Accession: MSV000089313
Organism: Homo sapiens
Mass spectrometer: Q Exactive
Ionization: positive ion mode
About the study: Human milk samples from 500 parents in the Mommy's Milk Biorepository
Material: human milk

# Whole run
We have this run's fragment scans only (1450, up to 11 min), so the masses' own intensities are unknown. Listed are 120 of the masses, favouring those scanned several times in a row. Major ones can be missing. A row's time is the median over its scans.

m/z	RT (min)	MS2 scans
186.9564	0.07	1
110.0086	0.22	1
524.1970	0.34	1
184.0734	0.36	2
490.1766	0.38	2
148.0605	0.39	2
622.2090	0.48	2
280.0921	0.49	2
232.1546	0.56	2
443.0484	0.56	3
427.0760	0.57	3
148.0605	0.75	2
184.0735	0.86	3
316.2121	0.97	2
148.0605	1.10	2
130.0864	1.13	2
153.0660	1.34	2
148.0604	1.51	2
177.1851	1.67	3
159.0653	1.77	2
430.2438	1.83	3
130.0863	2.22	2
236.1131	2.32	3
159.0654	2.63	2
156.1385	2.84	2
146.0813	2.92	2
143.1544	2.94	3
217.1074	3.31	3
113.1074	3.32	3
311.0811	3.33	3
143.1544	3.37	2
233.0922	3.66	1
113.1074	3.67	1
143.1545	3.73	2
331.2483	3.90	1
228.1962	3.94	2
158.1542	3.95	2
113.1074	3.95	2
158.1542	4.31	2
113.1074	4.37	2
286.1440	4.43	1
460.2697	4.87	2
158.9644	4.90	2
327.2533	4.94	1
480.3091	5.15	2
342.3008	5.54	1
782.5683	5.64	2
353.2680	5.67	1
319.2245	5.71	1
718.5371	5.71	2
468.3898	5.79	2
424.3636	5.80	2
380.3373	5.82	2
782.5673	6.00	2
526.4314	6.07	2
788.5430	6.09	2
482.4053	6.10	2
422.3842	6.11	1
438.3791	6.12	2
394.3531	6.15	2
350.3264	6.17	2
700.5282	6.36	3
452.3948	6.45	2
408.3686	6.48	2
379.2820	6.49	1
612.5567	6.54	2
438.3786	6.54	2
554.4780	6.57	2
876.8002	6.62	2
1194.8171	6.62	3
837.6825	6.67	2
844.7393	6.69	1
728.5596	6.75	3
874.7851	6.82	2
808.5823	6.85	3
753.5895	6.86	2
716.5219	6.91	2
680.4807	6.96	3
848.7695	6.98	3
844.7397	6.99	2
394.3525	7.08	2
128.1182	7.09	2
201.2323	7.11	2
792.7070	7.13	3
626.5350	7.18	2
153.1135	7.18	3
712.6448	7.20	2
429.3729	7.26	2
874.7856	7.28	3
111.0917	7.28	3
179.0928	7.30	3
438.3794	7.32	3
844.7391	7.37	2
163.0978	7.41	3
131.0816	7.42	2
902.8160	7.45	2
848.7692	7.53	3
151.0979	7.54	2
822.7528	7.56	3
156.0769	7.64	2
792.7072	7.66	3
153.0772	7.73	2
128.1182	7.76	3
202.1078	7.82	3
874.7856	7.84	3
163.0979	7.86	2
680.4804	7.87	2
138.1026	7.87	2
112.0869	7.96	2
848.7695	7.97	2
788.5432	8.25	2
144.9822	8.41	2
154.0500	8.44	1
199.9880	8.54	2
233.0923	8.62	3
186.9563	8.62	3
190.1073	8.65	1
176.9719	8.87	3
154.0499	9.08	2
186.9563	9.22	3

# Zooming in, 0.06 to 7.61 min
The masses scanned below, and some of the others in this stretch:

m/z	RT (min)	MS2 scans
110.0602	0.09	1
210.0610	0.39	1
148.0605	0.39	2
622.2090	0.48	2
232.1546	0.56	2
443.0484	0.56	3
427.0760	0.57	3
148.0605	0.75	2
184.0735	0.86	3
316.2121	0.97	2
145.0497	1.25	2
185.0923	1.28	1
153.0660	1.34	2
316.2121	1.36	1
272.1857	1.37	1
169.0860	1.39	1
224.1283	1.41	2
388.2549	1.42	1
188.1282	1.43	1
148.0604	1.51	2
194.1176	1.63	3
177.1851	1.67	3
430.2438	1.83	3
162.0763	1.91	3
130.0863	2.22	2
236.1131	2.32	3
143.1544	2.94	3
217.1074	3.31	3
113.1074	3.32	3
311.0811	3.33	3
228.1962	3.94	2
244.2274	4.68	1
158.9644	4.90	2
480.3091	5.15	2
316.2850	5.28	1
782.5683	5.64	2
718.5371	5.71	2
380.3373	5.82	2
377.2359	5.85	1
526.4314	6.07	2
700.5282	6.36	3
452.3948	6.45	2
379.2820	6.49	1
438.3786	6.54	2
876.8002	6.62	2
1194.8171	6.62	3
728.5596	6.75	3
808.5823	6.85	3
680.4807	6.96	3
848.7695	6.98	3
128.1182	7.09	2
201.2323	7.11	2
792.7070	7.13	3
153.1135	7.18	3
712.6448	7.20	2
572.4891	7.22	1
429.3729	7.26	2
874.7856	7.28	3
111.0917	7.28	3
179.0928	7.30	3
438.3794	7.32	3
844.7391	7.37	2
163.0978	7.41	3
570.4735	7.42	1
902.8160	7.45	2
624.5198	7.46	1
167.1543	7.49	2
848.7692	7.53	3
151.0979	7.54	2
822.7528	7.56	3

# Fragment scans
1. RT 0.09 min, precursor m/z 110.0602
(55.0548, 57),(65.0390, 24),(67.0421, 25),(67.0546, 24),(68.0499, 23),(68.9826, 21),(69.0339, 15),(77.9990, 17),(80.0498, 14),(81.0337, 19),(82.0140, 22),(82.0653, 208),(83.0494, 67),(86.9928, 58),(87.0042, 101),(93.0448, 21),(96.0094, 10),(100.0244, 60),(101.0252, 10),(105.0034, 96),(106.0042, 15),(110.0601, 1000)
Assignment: Ion formula C6H8NO+; adduct and structure open. (p = 1.00).
Peak assignments:
- 55.0548 C4H7+ (loss of C2HNO)
- 65.0390 C5H5+ (loss of CH3NO)
- 67.0546 C5H7+ (loss of HNCO)
- 68.0499 C4H6N+ (loss of C2H2O)
- 69.0339 C4H5O+ (loss of C2H3N)
- 80.0498 C5H6N+ (loss of CH2O)
- 81.0337 C5H5O+ (loss of CH3N)
- 82.0653 C5H8N+ (loss of CO)
- 83.0494 C5H7O+ (loss of HCN)
- 110.0601 C6H8NO+ (precursor)

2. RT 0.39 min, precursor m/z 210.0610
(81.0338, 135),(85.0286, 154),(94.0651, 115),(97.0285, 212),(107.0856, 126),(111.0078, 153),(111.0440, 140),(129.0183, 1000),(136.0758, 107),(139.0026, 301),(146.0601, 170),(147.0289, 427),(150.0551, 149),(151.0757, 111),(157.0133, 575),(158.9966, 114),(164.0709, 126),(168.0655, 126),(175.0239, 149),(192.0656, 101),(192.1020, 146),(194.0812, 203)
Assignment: Ion formula C6H12NO7+; adduct and structure open. (p = 0.99).
Possible structures for C6H8O7 [M+NH4]+ (probability):
- Citric acid, O=C(O)CC(O)(CC(=O)O)C(=O)O 0.35
- none of these 0.65
Peak assignments:
- 81.0338 C5H5O+
- 85.0286 C4H5O2+
- 97.0285 C5H5O2+
- 111.0078 C5H3O3+
- 129.0183 C5H5O4+
- 147.0289 C5H7O5+ (loss of CH5NO2)
- 157.0133 C6H5O5+ (loss of 2 H2O + NH3)
- 175.0239 C6H7O6+ (loss of H2O + NH3)

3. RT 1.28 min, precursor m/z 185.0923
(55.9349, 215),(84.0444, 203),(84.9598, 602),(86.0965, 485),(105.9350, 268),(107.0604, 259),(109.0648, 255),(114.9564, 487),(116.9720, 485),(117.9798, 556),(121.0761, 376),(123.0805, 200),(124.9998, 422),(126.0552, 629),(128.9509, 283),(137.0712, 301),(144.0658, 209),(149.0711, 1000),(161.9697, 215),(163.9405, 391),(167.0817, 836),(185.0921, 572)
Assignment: Ion formula C8H13N2O3+; adduct and structure open. (p = 0.97).
Possible structures for C8H12N2O3 [M+H]+ (probability):
- 4-pyrazin-2-ylbutane-1,2,3-triol, OCC(O)C(O)Cc1cnccn1 0.22
- 3-[3-(hydroxymethyl)pyrazin-2-yl]propane-1,2-diol, OCc1nccnc1CC(O)CO 0.06
- none of these 0.72
Peak assignments:
- 84.0444 C4H6NO+
- 86.0965 C5H12N+ (loss of C3HNO3)
- 107.0604 C6H7N2+ (loss of C2H6O3)
- 109.0648 C7H9O+ (loss of CH4N2O2)
- 121.0761 C7H9N2+ (loss of CH2O2 + H2O)
- 126.0552 C6H8NO2+ (loss of C2H5NO)
- 137.0712 C7H9N2O+ (loss of CH4O2)
- 144.0658 C6H10NO3+ (loss of C2H3N)
- 149.0711 C8H9N2O+ (loss of 2 H2O)
- 167.0817 C8H11N2O2+ (loss of H2O)
- 185.0921 C8H13N2O3+ (precursor)

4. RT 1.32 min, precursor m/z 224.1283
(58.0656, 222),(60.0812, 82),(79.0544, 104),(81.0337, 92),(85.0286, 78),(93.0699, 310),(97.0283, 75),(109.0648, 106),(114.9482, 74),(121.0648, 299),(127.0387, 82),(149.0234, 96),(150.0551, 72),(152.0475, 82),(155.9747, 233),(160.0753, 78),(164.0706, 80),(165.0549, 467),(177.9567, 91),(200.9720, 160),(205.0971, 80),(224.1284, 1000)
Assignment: Ion formula C12H18NO3+; adduct and structure open. (p = 1.00).
Peak assignments:
- 58.0656 C3H8N+
- 60.0812 C3H10N+
- 79.0544 C6H7+
- 81.0337 C5H5O+
- 85.0286 C4H5O2+
- 93.0699 C7H9+
- 97.0283 C5H5O2+
- 109.0648 C7H9O+
- 121.0648 C8H9O+
- 127.0387 C6H7O3+ (loss of C6H11N)
- 150.0551 C8H8NO2+ (loss of C4H10O)
- 152.0475 C8H8O3+•
- 160.0753 C10H10NO+
- 164.0706 C9H10NO2+ (loss of C3H8O)
- 165.0549 C9H9O3+ (loss of C3H9N)
- 224.1284 C12H18NO3+ (precursor)

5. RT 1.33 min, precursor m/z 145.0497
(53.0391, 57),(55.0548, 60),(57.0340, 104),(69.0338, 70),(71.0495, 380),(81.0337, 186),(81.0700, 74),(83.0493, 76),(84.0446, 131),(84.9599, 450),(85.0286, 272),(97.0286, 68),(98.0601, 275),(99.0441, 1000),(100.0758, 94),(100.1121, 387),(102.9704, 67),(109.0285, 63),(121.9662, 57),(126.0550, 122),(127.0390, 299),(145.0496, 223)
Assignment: Ion formula C6H9O4+; adduct and structure open. (p = 1.00).
Peak assignments:
- 53.0391 C4H5+ (loss of C2H4O4)
- 55.0548 C4H7+ (loss of C2H2O4)
- 57.0340 C3H5O+ (loss of C3H4O3)
- 69.0338 C4H5O+ (loss of C2H4O3)
- 71.0495 C4H7O+ (loss of C2H2O3)
- 81.0337 C5H5O+ (loss of CH2O2 + H2O)
- 83.0493 C5H7O+ (loss of CH2O3)
- 85.0286 C4H5O2+ (loss of C2H4O2)
- 97.0286 C5H5O2+ (loss of CH4O2)
- 99.0441 C5H7O2+ (loss of CH2O2)
- 109.0285 C6H5O2+ (loss of 2 H2O)
- 127.0390 C6H7O3+ (loss of H2O)
- 145.0496 C6H9O4+ (precursor)

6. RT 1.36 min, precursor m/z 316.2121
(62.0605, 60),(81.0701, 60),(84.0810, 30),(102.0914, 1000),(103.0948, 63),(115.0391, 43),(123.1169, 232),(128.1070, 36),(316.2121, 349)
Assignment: Likely formula C16H29NO5 ([M+H]+, ion C16H30NO5+). (p = 0.92). Class: Fatty Acyls.
Possible structures for C16H29NO5 [M+H]+ (probability):
- COC(=O)CCC(=O)OCCN1C(C)(C)CC(O)CC1(C)C 0.11
- CC1(C)CC(OC(=O)CCCC(=O)O)CC(C)(C)N1CCO (in silico) 0.03
- COC(=O)CCC(=O)OC1CC(C)(C)N(CCO)C(C)(C)C1 (in silico) 0.03
- none of these 0.83
Peak assignments:
- 62.0605 C2H8NO+
- 81.0701 C6H9+
- 102.0914 C5H12NO+
- 115.0391 C5H7O3+
- 123.1169 C9H15+
- 316.2121 C16H30NO5+ (precursor)

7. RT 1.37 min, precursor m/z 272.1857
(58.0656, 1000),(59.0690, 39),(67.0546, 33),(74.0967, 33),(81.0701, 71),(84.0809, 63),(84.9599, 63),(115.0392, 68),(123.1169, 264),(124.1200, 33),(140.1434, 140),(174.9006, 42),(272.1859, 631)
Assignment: Likely formula C14H25NO4 ([M+H]+, ion C14H26NO4+). (p = 0.96). Class: Fatty Acyls.
Possible structures for C14H25NO4 [M+H]+ (probability):
- COC(=O)CCC(=O)OC1CC(C)(C)NC(C)(C)C1 0.25
- CC1(C)CC(OC(=O)CCCC(=O)O)CC(C)(C)N1 0.23
- CC(CC(=O)OC1CC(C)(C)NC(C)(C)C1)C(=O)O 0.04
- none of these 0.48
Peak assignments:
- 58.0656 C3H8N+
- 81.0701 C6H9+
- 84.0809 C5H10N+
- 115.0392 C5H7O3+
- 123.1169 C9H15+
- 140.1434 C9H18N+
- 272.1859 C14H26NO4+ (precursor)

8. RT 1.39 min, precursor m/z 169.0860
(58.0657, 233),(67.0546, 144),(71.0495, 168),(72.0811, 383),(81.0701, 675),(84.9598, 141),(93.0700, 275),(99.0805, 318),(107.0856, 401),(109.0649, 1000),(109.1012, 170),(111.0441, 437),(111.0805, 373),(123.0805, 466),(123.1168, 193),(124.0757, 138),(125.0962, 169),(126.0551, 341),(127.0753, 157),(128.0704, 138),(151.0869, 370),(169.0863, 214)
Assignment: Ion formula C9H13O3+; adduct and structure open. (p = 1.00).
Possible structures for C9H12O3 [M+H]+ (probability):
- methylhexahydrophthalic anhydride, CC12CCCCC1C(=O)OC2=O 0.20
- 2-but-3-enyl-3-methoxy-2H-furan-5-one, C=CCCC1OC(=O)C=C1OC 0.11
- 2-acetyl-5-methyl-6-oxabicyclo[3.2.0]heptan-7-one, CC(=O)C1CCC2(C)OC(=O)C12 0.03
- none of these 0.66
Peak assignments:
- 67.0546 C5H7+
- 71.0495 C4H7O+ (loss of C5H6O2)
- 81.0701 C6H9+ (loss of C3H4O3)
- 93.0700 C7H9+ (loss of C2H4O3)
- 99.0805 C6H11O+ (loss of C3H2O2)
- 107.0856 C8H11+ (loss of CH2O3)
- 109.0649 C7H9O+ (loss of C2H4O2)
- 111.0441 C6H7O2+ (loss of C3H6O)
- 111.0805 C7H11O+ (loss of C2H2O2)
- 123.0805 C8H11O+ (loss of CH2O2)
- 125.0962 C8H13O+ (loss of CO2)
- 127.0753 C7H11O2+ (loss of C2H2O)
- 169.0863 C9H13O3+ (precursor)

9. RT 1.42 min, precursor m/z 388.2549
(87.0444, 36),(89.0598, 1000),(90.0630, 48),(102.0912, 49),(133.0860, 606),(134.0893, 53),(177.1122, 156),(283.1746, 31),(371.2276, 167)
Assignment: Octaethylene glycol, OCCOCCOCCOCCOCCOCCOCCOCCO or a close isomer (C16H34O9, [M+NH4]+). (p = 0.91). Class: Organooxygen compounds.
Possible structures for C16H34O9 [M+NH4]+ (probability):
- Octaethylene glycol, OCCOCCOCCOCCOCCOCCOCCOCCO 0.45
- none of these 0.55
Peak assignments:
- 89.0598 C4H9O2+
- 133.0860 C6H13O3+
- 177.1122 C8H17O4+
- 371.2276 C16H35O9+ (loss of NH3)

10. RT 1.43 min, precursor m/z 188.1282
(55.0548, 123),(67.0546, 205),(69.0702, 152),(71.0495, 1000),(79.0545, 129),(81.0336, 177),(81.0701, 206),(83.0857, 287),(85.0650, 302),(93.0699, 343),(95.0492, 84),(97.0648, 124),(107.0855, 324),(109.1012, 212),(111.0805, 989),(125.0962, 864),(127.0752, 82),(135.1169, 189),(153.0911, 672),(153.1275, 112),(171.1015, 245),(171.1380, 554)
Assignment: Likely formula C9H14O3 ([M+NH4]+, ion C9H18NO3+). (p = 0.90).
Peak assignments:
- 55.0548 C4H7+
- 67.0546 C5H7+
- 69.0702 C5H9+
- 71.0495 C4H7O+
- 79.0545 C6H7+
- 81.0336 C5H5O+
- 81.0701 C6H9+
- 83.0857 C6H11+
- 85.0650 C5H9O+
- 93.0699 C7H9+
- 95.0492 C6H7O+
- 97.0648 C6H9O+ (loss of C3H9NO2)
- 107.0855 C8H11+
- 109.1012 C8H13+ (loss of CH5NO3)
- 111.0805 C7H11O+ (loss of C2H7NO2)
- 125.0962 C8H13O+ (loss of CH5NO2)
- 127.0752 C7H11O2+ (loss of C2H7NO)
- 153.0911 C9H13O2+ (loss of H2O + NH3)
- 171.1015 C9H15O3+ (loss of NH3)

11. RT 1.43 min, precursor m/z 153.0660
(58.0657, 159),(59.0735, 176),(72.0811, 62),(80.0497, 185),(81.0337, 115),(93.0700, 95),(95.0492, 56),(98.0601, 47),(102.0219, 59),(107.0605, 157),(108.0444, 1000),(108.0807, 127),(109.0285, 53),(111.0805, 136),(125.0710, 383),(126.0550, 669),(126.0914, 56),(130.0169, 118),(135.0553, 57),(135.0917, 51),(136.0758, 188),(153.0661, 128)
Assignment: Likely formula C7H8N2O2 ([M+H]+, ion C7H9N2O2+). (p = 0.85).
Peak assignments:
- 80.0497 C5H6N+ (loss of C2H3NO2)
- 81.0337 C5H5O+ (loss of C2H4N2O)
- 95.0492 C6H7O+ (loss of CH2N2O)
- 98.0601 C5H8NO+ (loss of C2HNO)
- 107.0605 C6H7N2+ (loss of CH2O2)
- 108.0444 C6H6NO+ (loss of CH3NO)
- 109.0285 C6H5O2+ (loss of CH4N2)
- 125.0710 C6H9N2O+ (loss of CO)
- 126.0550 C6H8NO2+ (loss of HCN)
- 135.0553 C7H7N2O+ (loss of H2O)
- 153.0661 C7H9N2O2+ (precursor)

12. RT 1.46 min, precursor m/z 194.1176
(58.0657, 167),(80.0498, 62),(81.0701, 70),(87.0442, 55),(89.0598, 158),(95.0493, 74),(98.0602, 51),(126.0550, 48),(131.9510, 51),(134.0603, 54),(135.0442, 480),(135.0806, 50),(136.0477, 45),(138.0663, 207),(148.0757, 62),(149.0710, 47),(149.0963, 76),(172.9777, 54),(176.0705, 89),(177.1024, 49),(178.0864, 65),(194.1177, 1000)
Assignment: Ion formula C11H16NO2+; adduct and structure open. (p = 0.94).
Peak assignments:
- 58.0657 C3H8N+
- 80.0498 C5H6N+
- 81.0701 C6H9+
- 87.0442 C4H7O2+
- 95.0493 C6H7O+ (loss of C5H9NO)
- 98.0602 C5H8NO+ (loss of C6H8O)
- 126.0550 C6H8NO2+ (loss of C5H8)
- 134.0603 C8H8NO+ (loss of C3H8O)
- 135.0442 C8H7O2+ (loss of C3H9N)
- 135.0806 C9H11O+ (loss of C2H5NO)
- 148.0757 C9H10NO+ (loss of C2H6O)
- 149.0963 C10H13O+ (loss of CH3NO)
- 178.0864 C10H12NO2+ (loss of CH4)
- 194.1177 C11H16NO2+ (precursor)

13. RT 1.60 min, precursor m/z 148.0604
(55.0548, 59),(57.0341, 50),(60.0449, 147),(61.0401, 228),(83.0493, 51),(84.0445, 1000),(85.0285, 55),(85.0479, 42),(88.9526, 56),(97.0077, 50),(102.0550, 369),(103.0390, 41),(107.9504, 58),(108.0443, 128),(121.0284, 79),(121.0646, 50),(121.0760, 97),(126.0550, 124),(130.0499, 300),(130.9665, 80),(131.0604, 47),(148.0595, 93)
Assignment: C5H9NO4, seen as [M+H]+; assigned to glutamic acid, NC(CCC(=O)O)C(=O)O. (p = 0.92). Class: Carboxylic acids and derivatives.
Possible structures for C5H9NO4 [M+H]+ (probability):
- glutamic acid, NC(CCC(=O)O)C(=O)O 0.92
- none of these 0.08
Peak assignments:
- 55.0548 C4H7+ (loss of CH3NO4)
- 57.0341 C3H5O+ (loss of C2H5NO3)
- 60.0449 C2H6NO+ (loss of C3H4O3)
- 84.0445 C4H6NO+ (loss of CH2O2 + H2O)
- 85.0285 C4H5O2+ (loss of CH5NO2)
- 102.0550 C4H8NO2+ (loss of CH2O2)
- 103.0390 C4H7O3+ (loss of CH3NO)
- 130.0499 C5H8NO3+ (loss of H2O)
- 148.0595 C5H10NO4+ (precursor)

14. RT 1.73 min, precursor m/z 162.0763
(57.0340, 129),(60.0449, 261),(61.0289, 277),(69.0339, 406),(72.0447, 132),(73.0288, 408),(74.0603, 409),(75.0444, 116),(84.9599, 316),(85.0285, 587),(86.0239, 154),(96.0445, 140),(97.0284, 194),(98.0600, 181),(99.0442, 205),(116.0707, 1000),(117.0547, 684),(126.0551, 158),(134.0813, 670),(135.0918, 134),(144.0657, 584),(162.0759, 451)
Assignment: Ion formula C6H12NO4+; adduct and structure open. (p = 1.00).
Peak assignments:
- 57.0340 C3H5O+
- 60.0449 C2H6NO+
- 61.0289 C2H5O2+
- 69.0339 C4H5O+ (loss of C2H7NO3)
- 72.0447 C3H6NO+ (loss of C3H6O3)
- 73.0288 C3H5O2+ (loss of C3H7NO2)
- 74.0603 C3H8NO+ (loss of C3H4O3)
- 75.0444 C3H7O2+ (loss of C3H5NO2)
- 85.0285 C4H5O2+ (loss of C2H7NO2)
- 86.0239 C3H4NO2+ (loss of C3H8O2)
- 96.0445 C5H6NO+
- 97.0284 C5H5O2+
- 98.0600 C5H8NO+ (loss of CH2O2 + H2O)
- 99.0442 C5H7O2+ (loss of CH5NO2)
- 116.0707 C5H10NO2+ (loss of CH2O2)
- 117.0547 C5H9O3+ (loss of CH3NO)
- 126.0551 C6H8NO2+ (loss of 2 H2O)
- 134.0813 C5H12NO3+ (loss of CO)
- 144.0657 C6H10NO3+ (loss of H2O)
- 162.0759 C6H12NO4+ (precursor)

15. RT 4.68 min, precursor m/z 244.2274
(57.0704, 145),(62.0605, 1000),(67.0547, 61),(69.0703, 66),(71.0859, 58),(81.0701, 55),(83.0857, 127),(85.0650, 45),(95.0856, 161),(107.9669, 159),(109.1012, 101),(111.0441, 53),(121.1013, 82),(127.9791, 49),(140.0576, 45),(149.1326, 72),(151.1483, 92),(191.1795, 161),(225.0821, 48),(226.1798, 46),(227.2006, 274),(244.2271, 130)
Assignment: N-acylethanolamine; NAE 12:0; C14H29NO2; [M+H]+. Branching and the place of the chain on the backbone are not determined.
Peak assignments:
- 57.0704 C4H9+
- 62.0605 C2H8NO+
- 67.0547 C5H7+
- 69.0703 C5H9+
- 71.0859 C5H11+
- 81.0701 C6H9+
- 83.0857 C6H11+
- 85.0650 C5H9O+
- 95.0856 C7H11+
- 109.1012 C8H13+
- 121.1013 C9H13+
- 149.1326 C11H17+
- 151.1483 C11H19+
- 191.1795 C14H23+ (loss of 2 H2O + NH3)
- 227.2006 C14H27O2+ (loss of NH3)
- 244.2271 C14H30NO2+ (precursor)

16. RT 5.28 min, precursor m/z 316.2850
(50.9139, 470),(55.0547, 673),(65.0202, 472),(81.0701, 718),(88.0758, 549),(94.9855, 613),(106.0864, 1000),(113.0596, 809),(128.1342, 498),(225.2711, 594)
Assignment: Ion formula C18H38NO3+; adduct and structure open. (p = 0.96).
Possible structures (probability):
- N-[2-(2-hydroxyethoxy)ethyl]tetradecanamide, CCCCCCCCCCCCCC(=O)NCCOCCO as [M+H]+ 0.20
- methyl 17-oxoheptadecanoate, COC(=O)CCCCCCCCCCCCCCCC=O as [M+NH4]+ 0.05
- N,N-bis(2-hydroxyethyl)tetradecanamide, CCCCCCCCCCCCCC(=O)N(CCO)CCO as [M+H]+ 0.03
- none of these 0.72
Peak assignments:
- 55.0547 C4H7+
- 81.0701 C6H9+
- 88.0758 C4H10NO+
- 106.0864 C4H12NO2+
- 113.0596 C6H9O2+

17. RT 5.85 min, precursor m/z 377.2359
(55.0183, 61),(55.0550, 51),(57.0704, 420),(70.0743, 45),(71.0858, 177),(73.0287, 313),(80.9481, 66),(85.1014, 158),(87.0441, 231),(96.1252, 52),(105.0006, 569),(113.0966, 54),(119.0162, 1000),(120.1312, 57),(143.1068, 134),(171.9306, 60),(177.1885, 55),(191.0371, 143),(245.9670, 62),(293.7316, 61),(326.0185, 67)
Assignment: Likely formula C19H36O5S ([M+H]+, ion C19H37O5S+). (p = 0.87). Class: Carboxylic acids and derivatives.
Peak assignments:
- 55.0183 C3H3O+
- 55.0550 C4H7+
- 57.0704 C4H9+
- 71.0858 C5H11+
- 73.0287 C3H5O2+
- 85.1014 C6H13+
- 87.0441 C4H7O2+
- 105.0006 C3H5O2S+
- 113.0966 C7H13O+
- 119.0162 C4H7O2S+
- 143.1068 C8H15O2+
- 191.0371 C7H11O4S+

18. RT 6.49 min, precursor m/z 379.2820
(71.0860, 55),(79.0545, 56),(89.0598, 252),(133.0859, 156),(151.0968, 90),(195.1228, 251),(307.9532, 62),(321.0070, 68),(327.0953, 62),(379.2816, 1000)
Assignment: Likely formula C21H40O4 ([M+Na]+, ion C21H40NaO4+). (p = 0.95).
Peak assignments:
- 71.0860 C5H11+
- 79.0545 C6H7+
- 151.0968 C6H15O4+
- 379.2816 C21H40NaO4+ (precursor)

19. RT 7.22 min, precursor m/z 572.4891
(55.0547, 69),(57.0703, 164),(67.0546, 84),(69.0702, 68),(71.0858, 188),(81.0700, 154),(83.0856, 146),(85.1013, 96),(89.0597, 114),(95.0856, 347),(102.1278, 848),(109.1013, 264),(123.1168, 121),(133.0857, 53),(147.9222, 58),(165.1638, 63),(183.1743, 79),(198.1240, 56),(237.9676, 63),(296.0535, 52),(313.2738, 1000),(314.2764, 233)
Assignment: Ion formula C33H66NO6+; adduct and structure open. (p = 0.95). Class: Glycerolipids.
Peak assignments:
- 55.0547 C4H7+
- 57.0703 C4H9+
- 67.0546 C5H7+
- 69.0702 C5H9+
- 71.0858 C5H11+
- 81.0700 C6H9+
- 83.0856 C6H11+
- 85.1013 C6H13+
- 95.0856 C7H11+
- 109.1013 C8H13+
- 123.1168 C9H15+
- 165.1638 C12H21+
- 183.1743 C12H23O+
- 313.2738 C19H37O3+

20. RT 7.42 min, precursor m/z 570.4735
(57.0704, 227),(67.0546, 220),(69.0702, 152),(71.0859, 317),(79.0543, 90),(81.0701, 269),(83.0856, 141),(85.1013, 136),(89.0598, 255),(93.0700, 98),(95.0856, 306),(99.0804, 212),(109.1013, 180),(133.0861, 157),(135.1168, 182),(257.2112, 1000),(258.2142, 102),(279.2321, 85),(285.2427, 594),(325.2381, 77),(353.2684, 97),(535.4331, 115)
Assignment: Tentative composition C33H64NO6+.
Peak assignments:
- 57.0704 C4H9+
- 67.0546 C5H7+
- 69.0702 C5H9+
- 71.0859 C5H11+
- 79.0543 C6H7+
- 81.0701 C6H9+
- 83.0856 C6H11+
- 85.1013 C6H13+
- 93.0700 C7H9+
- 95.0856 C7H11+
- 99.0804 C6H11O+
- 109.1013 C8H13+
- 135.1168 C10H15+
- 257.2112 C15H29O3+
- 279.2321 C18H31O2+
- 285.2427 C17H33O3+
- 325.2381 C19H33O4+
- 353.2684 C21H37O4+

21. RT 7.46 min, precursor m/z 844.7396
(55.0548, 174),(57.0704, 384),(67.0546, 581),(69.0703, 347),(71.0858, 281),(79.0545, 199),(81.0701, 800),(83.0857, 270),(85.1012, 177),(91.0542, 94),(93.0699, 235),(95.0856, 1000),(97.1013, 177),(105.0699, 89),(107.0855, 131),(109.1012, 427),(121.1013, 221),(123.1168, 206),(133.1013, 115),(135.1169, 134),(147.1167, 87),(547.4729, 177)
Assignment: Likely formula C53H94O6 ([M+NH4]+, ion C53H98NO6+). (p = 0.90).
Peak assignments:
- 55.0548 C4H7+
- 57.0704 C4H9+
- 67.0546 C5H7+
- 69.0703 C5H9+
- 71.0858 C5H11+
- 79.0545 C6H7+
- 81.0701 C6H9+
- 83.0857 C6H11+
- 85.1012 C6H13+
- 91.0542 C7H7+
- 93.0699 C7H9+
- 95.0856 C7H11+
- 97.1013 C7H13+
- 105.0699 C8H9+
- 107.0855 C8H11+
- 109.1012 C8H13+
- 121.1013 C9H13+
- 123.1168 C9H15+
- 133.1013 C10H13+
- 135.1169 C10H15+
- 147.1167 C11H15+
- 547.4729 C35H63O4+

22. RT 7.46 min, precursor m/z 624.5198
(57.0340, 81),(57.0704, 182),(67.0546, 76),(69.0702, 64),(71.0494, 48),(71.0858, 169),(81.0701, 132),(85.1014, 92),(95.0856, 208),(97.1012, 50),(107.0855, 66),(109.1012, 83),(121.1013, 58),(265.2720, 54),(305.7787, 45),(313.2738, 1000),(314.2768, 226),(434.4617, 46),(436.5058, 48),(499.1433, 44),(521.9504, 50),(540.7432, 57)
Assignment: Tentative composition C37H70NO6+.
Peak assignments:
- 57.0340 C3H5O+
- 57.0704 C4H9+
- 67.0546 C5H7+
- 69.0702 C5H9+
- 71.0494 C4H7O+
- 71.0858 C5H11+
- 81.0701 C6H9+
- 85.1014 C6H13+
- 95.0856 C7H11+
- 97.1012 C7H13+
- 107.0855 C8H11+
- 109.1012 C8H13+
- 121.1013 C9H13+
- 313.2738 C19H37O3+

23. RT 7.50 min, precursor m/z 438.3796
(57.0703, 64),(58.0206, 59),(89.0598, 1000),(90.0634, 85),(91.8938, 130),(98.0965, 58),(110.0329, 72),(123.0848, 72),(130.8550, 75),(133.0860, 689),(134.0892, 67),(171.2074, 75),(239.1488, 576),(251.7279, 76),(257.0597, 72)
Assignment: Likely formula C23H48O6 ([M+NH4]+, ion C23H52NO6+). (p = 0.87). Class: Organooxygen compounds.
Possible structures for C23H48O6 [M+NH4]+ (probability):
- 2-[2-[2-[2-(2-tridecoxyethoxy)ethoxy]ethoxy]ethoxy]ethanol, CCCCCCCCCCCCCOCCOCCOCCOCCOCCO 0.13
- CCCCCCCCCCCC(C)OCCOCCOCCOCCOCCO (in silico) 0.08
- CCCCCCCC(CCCCC)OCCOCCOCCOCCOCCO 0.03
- none of these 0.76
Peak assignments:
- 57.0703 C4H9+
- 239.1488 C10H23O6+

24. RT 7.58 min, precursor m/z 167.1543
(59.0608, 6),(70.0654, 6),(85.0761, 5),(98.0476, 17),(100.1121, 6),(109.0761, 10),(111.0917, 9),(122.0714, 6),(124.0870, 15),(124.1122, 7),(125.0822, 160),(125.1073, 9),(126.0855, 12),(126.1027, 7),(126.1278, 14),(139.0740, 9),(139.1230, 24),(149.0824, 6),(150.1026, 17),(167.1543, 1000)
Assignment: Tentative composition C10H19N2+. Another ion of the same compound would help confirm this.

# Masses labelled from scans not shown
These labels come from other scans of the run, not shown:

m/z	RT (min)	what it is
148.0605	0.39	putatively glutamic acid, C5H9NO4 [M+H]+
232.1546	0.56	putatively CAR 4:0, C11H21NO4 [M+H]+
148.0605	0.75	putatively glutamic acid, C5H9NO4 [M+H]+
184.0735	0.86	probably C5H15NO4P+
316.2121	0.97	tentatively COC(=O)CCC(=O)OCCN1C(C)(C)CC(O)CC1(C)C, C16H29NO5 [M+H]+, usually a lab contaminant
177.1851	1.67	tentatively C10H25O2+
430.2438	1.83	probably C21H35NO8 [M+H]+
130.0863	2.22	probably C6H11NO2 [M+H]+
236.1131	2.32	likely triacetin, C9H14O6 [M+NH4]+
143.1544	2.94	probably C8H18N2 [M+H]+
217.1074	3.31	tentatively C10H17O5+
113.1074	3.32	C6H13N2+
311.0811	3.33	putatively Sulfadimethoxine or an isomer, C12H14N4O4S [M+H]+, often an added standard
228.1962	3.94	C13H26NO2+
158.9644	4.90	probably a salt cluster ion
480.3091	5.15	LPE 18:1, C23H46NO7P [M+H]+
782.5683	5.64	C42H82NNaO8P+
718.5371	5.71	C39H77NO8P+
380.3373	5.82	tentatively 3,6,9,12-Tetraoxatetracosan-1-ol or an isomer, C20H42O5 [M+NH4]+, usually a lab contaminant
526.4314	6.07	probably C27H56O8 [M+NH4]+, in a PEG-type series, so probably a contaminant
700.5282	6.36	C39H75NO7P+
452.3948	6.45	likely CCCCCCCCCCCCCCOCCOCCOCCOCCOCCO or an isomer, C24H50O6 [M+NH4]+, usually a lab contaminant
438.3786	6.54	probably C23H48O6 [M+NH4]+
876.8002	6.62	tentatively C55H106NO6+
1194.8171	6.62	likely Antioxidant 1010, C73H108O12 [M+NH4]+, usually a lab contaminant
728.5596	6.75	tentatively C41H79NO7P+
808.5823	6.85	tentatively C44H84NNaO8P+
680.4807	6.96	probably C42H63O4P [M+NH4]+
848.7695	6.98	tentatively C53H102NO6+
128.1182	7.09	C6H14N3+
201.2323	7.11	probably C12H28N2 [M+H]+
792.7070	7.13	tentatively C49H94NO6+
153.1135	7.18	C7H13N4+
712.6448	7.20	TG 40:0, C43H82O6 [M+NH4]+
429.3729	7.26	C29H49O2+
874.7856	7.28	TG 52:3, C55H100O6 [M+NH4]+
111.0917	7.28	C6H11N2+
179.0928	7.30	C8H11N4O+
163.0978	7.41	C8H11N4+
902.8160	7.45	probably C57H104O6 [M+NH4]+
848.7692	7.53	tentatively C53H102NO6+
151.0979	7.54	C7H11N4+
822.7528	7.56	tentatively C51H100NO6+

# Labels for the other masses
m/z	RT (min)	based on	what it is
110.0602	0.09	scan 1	C6H8NO+
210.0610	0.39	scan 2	C6H12NO7+
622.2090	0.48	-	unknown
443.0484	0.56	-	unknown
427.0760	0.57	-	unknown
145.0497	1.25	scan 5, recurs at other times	C6H9O4+ (perhaps background, or a peak's tail)
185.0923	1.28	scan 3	C8H13N2O3+
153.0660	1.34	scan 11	probably C7H8N2O2 [M+H]+
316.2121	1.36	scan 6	probably C16H29NO5 [M+H]+
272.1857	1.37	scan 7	probably C14H25NO4 [M+H]+
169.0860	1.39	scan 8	C9H13O3+
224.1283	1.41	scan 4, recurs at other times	C12H18NO3+ (perhaps background, or a peak's tail)
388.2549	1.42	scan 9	Octaethylene glycol or an isomer, C16H34O9 [M+NH4]+, usually a lab contaminant
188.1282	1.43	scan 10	probably C9H14O3 [M+NH4]+
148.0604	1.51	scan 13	glutamic acid, C5H9NO4 [M+H]+
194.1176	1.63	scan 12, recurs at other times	C11H16NO2+ (perhaps background, or a peak's tail)
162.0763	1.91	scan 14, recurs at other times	C6H12NO4+ (perhaps background, or a peak's tail)
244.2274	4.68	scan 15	NAE 12:0, C14H29NO2 [M+H]+
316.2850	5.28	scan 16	C18H38NO3+
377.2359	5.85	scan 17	probably C19H36O5S [M+H]+
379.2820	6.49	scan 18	probably C21H40O4 [M+Na]+
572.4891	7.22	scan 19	C33H66NO6+
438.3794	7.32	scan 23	probably C23H48O6 [M+NH4]+
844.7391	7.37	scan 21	probably C53H94O6 [M+NH4]+
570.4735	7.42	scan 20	tentatively C33H64NO6+
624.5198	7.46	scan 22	tentatively C37H70NO6+
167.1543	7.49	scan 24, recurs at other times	tentatively C10H19N2+ (perhaps background, or a peak's tail)